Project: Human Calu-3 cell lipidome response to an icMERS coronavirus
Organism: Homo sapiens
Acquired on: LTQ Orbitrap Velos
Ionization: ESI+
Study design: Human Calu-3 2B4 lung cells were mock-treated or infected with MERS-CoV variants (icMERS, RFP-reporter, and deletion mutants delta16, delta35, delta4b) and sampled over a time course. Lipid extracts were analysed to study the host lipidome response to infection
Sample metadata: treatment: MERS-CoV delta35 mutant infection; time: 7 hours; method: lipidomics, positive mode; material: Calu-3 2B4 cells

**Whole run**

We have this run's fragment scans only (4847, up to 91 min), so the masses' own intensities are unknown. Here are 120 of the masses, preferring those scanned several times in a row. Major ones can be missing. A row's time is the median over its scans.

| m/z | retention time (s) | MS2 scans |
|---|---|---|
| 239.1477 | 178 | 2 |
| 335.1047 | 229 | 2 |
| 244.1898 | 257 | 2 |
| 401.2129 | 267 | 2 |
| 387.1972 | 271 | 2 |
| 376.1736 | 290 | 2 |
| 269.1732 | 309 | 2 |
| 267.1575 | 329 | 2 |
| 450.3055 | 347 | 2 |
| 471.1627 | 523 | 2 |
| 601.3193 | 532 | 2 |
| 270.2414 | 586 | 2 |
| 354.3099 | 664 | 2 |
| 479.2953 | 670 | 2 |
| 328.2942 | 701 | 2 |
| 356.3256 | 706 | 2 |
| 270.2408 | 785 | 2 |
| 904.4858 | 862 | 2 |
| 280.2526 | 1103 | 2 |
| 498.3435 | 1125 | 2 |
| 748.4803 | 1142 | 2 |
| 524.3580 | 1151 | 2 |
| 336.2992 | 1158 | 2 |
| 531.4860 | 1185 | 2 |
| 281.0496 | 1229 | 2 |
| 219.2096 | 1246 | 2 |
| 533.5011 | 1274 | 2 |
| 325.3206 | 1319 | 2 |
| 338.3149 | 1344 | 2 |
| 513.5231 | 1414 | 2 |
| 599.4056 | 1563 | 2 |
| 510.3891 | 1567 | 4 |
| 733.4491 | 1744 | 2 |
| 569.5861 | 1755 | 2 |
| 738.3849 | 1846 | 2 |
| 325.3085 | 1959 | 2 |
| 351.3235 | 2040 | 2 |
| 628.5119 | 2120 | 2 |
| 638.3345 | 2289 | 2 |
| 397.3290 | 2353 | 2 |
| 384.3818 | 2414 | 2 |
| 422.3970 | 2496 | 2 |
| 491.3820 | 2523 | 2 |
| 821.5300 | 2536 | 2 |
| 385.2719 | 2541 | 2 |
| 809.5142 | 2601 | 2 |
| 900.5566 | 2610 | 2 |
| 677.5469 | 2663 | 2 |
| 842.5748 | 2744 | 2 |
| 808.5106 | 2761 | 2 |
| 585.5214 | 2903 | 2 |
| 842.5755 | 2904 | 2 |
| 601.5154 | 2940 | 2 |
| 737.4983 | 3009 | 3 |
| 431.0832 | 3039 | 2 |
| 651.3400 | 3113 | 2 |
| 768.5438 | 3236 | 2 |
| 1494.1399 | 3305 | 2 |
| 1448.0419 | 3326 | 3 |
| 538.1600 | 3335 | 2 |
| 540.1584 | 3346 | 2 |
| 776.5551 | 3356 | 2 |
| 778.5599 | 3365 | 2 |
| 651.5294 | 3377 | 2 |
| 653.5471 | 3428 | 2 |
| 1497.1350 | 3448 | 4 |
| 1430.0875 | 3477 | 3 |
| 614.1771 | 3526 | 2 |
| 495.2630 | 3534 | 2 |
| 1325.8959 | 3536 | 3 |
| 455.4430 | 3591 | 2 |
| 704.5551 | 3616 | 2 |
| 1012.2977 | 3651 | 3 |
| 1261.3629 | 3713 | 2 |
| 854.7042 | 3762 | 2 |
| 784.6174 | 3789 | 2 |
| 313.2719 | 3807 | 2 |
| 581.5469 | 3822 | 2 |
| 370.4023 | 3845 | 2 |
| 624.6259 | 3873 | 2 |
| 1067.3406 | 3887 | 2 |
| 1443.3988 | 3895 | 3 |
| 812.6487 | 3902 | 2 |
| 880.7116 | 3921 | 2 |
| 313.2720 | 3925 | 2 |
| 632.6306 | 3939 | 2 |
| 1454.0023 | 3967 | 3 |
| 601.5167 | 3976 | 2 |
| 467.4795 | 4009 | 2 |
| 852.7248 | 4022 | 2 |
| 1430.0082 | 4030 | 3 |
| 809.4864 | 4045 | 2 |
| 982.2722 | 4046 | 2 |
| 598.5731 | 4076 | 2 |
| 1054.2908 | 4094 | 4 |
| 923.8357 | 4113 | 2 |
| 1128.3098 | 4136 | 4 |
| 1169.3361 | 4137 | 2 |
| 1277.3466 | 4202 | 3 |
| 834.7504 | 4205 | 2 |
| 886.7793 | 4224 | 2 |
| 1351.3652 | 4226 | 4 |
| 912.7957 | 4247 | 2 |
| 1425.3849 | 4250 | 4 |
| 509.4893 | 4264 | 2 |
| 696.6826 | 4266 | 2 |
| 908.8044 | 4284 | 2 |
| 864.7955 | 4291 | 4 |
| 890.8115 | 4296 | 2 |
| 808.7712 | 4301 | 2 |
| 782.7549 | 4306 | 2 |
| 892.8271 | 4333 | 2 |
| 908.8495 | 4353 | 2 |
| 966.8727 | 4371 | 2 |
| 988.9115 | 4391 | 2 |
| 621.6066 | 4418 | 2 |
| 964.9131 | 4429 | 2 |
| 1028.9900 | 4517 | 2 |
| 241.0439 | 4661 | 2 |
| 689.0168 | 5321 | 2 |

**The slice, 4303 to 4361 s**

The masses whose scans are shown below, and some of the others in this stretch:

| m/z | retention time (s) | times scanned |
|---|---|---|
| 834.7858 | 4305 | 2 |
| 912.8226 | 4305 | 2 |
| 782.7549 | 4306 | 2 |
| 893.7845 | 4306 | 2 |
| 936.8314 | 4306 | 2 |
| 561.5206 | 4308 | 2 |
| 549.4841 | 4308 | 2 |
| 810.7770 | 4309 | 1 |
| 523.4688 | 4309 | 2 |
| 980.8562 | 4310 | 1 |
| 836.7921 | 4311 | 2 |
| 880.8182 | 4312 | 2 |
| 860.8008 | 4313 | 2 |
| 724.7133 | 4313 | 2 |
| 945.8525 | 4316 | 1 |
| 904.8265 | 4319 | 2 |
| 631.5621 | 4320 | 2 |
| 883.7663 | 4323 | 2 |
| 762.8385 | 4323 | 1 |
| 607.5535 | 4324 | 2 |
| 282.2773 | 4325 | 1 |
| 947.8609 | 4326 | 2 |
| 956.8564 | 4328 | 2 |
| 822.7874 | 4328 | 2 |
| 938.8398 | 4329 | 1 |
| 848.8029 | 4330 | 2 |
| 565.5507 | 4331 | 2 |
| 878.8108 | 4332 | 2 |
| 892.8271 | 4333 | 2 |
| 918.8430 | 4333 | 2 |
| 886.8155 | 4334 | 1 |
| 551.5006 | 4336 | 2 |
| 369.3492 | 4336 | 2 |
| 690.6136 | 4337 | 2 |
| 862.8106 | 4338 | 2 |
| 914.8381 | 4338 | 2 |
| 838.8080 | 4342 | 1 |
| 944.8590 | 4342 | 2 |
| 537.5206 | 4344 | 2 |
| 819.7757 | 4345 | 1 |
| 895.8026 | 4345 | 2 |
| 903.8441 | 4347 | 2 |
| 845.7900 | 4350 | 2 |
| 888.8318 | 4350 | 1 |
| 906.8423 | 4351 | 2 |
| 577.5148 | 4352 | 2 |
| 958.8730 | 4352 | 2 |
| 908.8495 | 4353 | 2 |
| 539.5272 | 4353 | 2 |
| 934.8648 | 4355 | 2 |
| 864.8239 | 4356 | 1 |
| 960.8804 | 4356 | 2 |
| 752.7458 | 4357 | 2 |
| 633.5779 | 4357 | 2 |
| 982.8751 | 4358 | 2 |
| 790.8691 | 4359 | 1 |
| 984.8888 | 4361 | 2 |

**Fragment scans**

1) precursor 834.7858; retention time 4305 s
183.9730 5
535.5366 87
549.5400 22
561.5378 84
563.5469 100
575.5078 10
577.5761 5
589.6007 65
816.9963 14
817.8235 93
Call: Tentative composition C53H104NO5+.

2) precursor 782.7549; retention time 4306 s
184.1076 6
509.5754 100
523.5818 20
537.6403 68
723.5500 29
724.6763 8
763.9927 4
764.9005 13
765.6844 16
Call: Tentative composition C49H100NO5+. A better scan would help confirm this.

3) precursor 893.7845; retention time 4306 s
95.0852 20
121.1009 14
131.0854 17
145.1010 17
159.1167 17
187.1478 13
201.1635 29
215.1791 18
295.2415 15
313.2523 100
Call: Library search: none. No formula scored well. Fragments with one fitting formula: 159.1167 C12H15+, 145.1010 C11H13+, 131.0854 C10H11+, 121.1009 C9H13+, 95.0852 C7H11+.

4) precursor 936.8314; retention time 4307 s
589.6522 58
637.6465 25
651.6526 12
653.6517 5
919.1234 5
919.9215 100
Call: Tentative composition C61H110NO5+. A better scan would help confirm this.

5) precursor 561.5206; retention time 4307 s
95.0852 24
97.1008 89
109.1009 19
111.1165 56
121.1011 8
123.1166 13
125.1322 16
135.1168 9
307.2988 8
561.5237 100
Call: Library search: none. Ranked ion formulas (unconfirmed): C37H69O3+, score 0.88. If C37H69O3+: assigned ions: 307.2988 C21H39O+, 135.1168 C10H15+, 125.1322 C9H17+, 123.1166 C9H15+, 121.1011 C9H13+, 111.1165 C8H15+, 109.1009 C8H13+, 97.1008 C7H13+, 95.0852 C7H11+.

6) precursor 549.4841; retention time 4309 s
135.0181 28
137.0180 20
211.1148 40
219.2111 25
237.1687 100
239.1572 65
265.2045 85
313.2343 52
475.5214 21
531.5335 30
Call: Composition C35H65O4+; not identified further. A better scan would help confirm this.

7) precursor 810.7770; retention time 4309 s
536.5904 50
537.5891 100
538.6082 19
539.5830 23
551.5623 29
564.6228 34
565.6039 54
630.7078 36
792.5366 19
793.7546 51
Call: Tentative composition C51H102NO5+. The selected precursor is its M+2 isotope peak.

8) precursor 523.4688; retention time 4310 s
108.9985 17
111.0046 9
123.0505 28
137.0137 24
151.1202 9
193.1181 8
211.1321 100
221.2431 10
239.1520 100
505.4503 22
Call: Composition C33H63O4+; not identified further. A better scan would help confirm this.

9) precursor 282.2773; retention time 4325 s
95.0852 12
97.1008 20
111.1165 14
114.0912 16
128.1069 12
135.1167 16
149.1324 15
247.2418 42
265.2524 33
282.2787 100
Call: A weak lead: FA 18:1 amide, C18H35NO, [M+H]+.
Fragment ions:
- m/z 282.2787 precursor
- m/z 265.2524 C18H33O+ loss of NH3
- m/z 247.2418 C18H31+ loss of H2O + NH3
- m/z 149.1324 C11H17+
- m/z 135.1167 C10H15+
- m/z 128.1069 C7H14NO+ loss of C11H22
- m/z 114.0912 C6H12NO+ loss of C12H24
- m/z 111.1165 C8H15+ loss of C10H21NO
- m/z 97.1008 C7H13+ loss of C11H23NO
- m/z 95.0852 C7H11+ loss of C11H25NO

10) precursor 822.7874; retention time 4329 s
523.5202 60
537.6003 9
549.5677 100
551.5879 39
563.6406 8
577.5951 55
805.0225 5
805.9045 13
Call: Tentative composition C52H104NO5+. A better scan would help confirm this.

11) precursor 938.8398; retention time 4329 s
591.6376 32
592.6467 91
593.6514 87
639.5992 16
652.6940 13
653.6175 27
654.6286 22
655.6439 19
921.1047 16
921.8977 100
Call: Tentative composition C61H110NO5+. The selected precursor is its M+2 isotope peak.

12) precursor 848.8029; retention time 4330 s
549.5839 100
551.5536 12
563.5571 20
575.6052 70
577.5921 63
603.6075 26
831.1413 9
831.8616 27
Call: Tentative composition C54H106NO5+.
Fragment ions:
- m/z 603.6075 C41H79O2+
- m/z 577.5921 C39H77O2+

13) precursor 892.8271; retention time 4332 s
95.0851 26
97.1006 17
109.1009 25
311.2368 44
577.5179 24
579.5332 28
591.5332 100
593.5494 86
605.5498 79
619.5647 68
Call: Level 3: TG 53:1 | C56H106O6 | [M+NH4]+.
Fragment ions:
- m/z 619.5647 C40H75O4+
- m/z 605.5498 C39H73O4+
- m/z 593.5494 C38H73O4+
- m/z 591.5332 C38H71O4+
- m/z 579.5332 C37H71O4+
- m/z 577.5179 C37H69O4+
- m/z 311.2368 C22H31O+
- m/z 109.1009 C8H13+
- m/z 97.1006 C7H13+
- m/z 95.0851 C7H11+

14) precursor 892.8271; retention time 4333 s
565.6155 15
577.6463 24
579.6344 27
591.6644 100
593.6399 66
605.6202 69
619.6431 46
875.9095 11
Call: Composition C56H110NO6+; not identified further. Likely class: Glycerolipids. A better scan would help confirm this.
Fragment ions:
- m/z 605.6202 C41H81O2+

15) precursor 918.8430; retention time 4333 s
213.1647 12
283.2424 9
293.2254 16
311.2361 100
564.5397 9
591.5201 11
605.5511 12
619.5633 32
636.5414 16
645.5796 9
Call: Tentative composition C58H112NO6+.
Fragment ions:
- m/z 645.5796 C42H77O4+
- m/z 619.5633 C40H75O4+
- m/z 605.5511 C39H73O4+
- m/z 591.5201 C37H69NO4+•
- m/z 311.2361 C22H31O+
- m/z 293.2254 C22H29+
- m/z 283.2424 C21H31+

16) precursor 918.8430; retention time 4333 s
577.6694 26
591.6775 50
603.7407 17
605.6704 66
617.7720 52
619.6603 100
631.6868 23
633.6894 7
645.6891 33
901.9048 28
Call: Tentative composition C58H112NO6+. A better scan would help confirm this.

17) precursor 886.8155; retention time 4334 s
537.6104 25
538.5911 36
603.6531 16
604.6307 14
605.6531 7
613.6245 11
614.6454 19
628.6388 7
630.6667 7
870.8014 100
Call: Tentative composition C57H108NO5+. A better scan would help confirm this.
Fragment ions:
- m/z 870.8014 C57H106O5+•
- m/z 628.6388 C43H82NO+
- m/z 538.5911 C36H76NO+

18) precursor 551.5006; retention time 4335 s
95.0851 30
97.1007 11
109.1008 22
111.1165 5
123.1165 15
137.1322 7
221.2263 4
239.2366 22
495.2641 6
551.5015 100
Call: Composition C35H67O4+; not identified further. Likely class: Glycerolipids.
Fragment ions:
- m/z 551.5015 precursor
- m/z 239.2366 C16H31O+
- m/z 221.2263 C16H29+
- m/z 137.1322 C10H17+
- m/z 123.1165 C9H15+
- m/z 111.1165 C8H15+
- m/z 109.1008 C8H13+
- m/z 97.1007 C7H13+
- m/z 95.0851 C7H11+

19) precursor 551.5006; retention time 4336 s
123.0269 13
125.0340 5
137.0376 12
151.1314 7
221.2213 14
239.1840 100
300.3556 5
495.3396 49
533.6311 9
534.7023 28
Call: Composition C35H67O4+; not identified further. A better scan would help confirm this.

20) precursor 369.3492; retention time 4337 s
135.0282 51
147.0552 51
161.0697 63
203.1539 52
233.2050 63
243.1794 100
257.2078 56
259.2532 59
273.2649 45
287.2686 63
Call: Composition C27H45+; not identified further. A better scan would help confirm this. Much of the strong signal is not assigned to this ion.

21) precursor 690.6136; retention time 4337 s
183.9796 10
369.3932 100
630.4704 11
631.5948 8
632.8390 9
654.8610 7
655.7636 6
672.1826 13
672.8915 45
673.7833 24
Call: Tentative composition C47H80NO2+. A better scan would help confirm this.

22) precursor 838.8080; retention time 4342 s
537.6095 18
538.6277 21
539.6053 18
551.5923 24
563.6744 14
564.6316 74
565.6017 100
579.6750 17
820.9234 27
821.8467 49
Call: Tentative composition C53H106NO5+. The selected precursor is its M+2 isotope peak.

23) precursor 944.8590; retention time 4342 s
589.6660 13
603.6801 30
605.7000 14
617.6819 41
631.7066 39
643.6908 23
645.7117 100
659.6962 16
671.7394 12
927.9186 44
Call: Tentative composition C60H114NO6+.
Fragment ions:
- m/z 671.7394 C48H95+
- m/z 603.6801 C43H87+
- m/z 589.6660 C42H85+

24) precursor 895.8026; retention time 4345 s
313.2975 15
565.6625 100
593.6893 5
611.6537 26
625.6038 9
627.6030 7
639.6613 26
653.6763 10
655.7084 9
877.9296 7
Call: Composition C59H107O5+; not identified further. A better scan would help confirm this.

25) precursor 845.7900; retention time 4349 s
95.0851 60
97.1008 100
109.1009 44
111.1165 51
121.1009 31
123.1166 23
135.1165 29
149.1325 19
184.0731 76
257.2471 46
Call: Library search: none. No formula scored well. Fragments with one fitting formula: 149.1325 C11H17+, 135.1165 C10H15+, 123.1166 C9H15+, 121.1009 C9H13+, 111.1165 C8H15+, 109.1009 C8H13+, 97.1008 C7H13+, 95.0851 C7H11+.

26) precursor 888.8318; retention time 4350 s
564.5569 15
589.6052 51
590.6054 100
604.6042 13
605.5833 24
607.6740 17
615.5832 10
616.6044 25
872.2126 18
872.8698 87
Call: Tentative composition C57H110NO5+. A better scan would help confirm this.

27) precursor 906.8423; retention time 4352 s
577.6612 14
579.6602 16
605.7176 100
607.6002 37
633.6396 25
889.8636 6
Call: Tentative composition C57H112NO6+.

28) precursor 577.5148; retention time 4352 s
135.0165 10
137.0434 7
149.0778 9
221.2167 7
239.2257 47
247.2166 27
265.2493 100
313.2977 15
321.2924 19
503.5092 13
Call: Tentative composition C37H69O4+. A better scan would help confirm this.

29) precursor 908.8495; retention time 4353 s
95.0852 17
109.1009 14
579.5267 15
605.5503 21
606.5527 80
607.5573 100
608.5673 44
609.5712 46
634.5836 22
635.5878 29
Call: Composition C57H112NO6+; not identified further. The selected precursor is its M+2 isotope peak.

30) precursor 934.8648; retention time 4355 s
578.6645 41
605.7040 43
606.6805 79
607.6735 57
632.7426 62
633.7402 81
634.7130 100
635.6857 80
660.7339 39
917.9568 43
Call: Tentative composition C59H114NO6+. The selected precursor is its M+2 isotope peak.

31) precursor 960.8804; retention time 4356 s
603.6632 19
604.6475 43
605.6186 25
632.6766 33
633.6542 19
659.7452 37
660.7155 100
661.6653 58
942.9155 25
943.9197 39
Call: Tentative composition C61H116NO6+. The selected precursor is its M+2 isotope peak.

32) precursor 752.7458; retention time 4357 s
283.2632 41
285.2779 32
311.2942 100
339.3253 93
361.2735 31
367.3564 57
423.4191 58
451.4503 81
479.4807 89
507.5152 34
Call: Tentative composition C48H98NO4+.
Fragment ions:
- m/z 479.4807 C32H63O2+
- m/z 451.4503 C30H59O2+
- m/z 423.4191 C28H55O2+
- m/z 367.3564 C24H47O2+
- m/z 339.3253 C22H43O2+
- m/z 311.2942 C20H39O2+
- m/z 285.2779 C18H37O2+
- m/z 283.2632 C18H35O2+

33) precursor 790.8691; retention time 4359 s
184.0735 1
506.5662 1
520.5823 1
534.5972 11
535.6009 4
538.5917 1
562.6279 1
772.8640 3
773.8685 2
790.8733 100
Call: [M+H]+ of C54H111NO; a weak lead is N,N-dioctadecyloctadecan-1-amine oxide, CCCCCCCCCCCCCCCCCC[N+]([O-])(CCCCCCCCCCCCCCCCCC)CCCCCCCCCCCCCCCCCC or something close to it.
Fragment ions:
- m/z 790.8733 precursor
- m/z 772.8640 C54H110N+ loss of H2O
- m/z 562.6279 C39H80N+
- m/z 538.5917 C36H76NO+
- m/z 534.5972 C37H76N+
- m/z 520.5823 C36H74N+
- m/z 506.5662 C35H72N+

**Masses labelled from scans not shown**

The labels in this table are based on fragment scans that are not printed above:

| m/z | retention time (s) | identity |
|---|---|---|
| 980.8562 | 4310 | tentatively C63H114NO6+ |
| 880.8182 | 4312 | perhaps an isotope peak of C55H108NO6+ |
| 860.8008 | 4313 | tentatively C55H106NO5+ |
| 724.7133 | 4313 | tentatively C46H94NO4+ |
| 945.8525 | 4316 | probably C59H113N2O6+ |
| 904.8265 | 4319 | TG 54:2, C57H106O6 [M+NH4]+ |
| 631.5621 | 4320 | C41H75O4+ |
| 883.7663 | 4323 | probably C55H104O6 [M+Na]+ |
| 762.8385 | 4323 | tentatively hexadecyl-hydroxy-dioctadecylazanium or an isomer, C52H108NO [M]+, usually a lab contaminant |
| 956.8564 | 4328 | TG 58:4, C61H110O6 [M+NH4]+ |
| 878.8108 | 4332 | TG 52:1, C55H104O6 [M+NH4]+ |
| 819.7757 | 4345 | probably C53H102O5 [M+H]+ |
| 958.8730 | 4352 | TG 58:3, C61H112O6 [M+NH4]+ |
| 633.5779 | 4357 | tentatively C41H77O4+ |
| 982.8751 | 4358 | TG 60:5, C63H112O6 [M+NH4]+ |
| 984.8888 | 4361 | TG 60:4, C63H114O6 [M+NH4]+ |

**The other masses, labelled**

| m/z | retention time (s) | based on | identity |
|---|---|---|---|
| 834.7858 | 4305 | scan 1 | tentatively C53H104NO5+ |
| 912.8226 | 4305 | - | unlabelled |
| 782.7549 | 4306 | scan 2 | tentatively C49H100NO5+ |
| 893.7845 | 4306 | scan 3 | unlabelled |
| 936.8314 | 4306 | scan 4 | tentatively C61H110NO5+ |
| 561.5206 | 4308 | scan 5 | unlabelled |
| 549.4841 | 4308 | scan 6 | probably C35H65O4+ |
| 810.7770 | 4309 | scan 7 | perhaps an isotope peak of C51H102NO5+ |
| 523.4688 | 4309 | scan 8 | probably C33H63O4+ |
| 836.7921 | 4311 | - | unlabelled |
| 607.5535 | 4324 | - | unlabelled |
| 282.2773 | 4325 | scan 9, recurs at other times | tentatively FA 18:1 amide, C18H35NO [M+H]+, usually a lab contaminant (perhaps background, or a peak's tail) |
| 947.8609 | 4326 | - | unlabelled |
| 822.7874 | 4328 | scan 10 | tentatively C52H104NO5+ |
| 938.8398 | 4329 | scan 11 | perhaps an isotope peak of C61H110NO5+ |
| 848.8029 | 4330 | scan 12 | tentatively C54H106NO5+ |
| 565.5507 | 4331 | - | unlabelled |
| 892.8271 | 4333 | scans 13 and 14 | TG 53:1, C56H106O6 [M+NH4]+ |
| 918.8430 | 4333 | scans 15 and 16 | tentatively C58H112NO6+ |
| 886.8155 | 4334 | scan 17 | tentatively C57H108NO5+ |
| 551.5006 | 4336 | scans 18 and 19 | C35H67O4+ |
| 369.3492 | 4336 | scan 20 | probably C27H45+ (the spectrum may be mixed) |
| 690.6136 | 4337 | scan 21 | tentatively C47H80NO2+ |
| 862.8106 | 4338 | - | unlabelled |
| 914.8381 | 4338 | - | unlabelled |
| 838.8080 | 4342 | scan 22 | perhaps an isotope peak of C53H106NO5+ |
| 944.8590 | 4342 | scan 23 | tentatively C60H114NO6+ |
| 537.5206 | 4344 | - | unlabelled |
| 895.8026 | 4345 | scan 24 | probably C59H107O5+ |
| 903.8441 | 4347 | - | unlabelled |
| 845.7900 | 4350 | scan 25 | unlabelled |
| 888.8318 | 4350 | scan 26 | tentatively C57H110NO5+ |
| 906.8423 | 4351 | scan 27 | tentatively C57H112NO6+ |
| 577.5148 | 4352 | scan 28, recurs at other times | tentatively C37H69O4+ (perhaps background, or a peak's tail) |
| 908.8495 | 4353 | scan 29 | perhaps an isotope peak of C57H112NO6+ |
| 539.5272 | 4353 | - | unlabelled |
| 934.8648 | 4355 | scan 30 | perhaps an isotope peak of C59H114NO6+ |
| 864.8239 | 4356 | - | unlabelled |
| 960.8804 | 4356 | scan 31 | perhaps an isotope peak of C61H116NO6+ |
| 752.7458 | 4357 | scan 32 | tentatively C48H98NO4+ |
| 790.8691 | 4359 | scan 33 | tentatively N,N-dioctadecyloctadecan-1-amine oxide or an isomer, C54H111NO [M+H]+, usually a lab contaminant |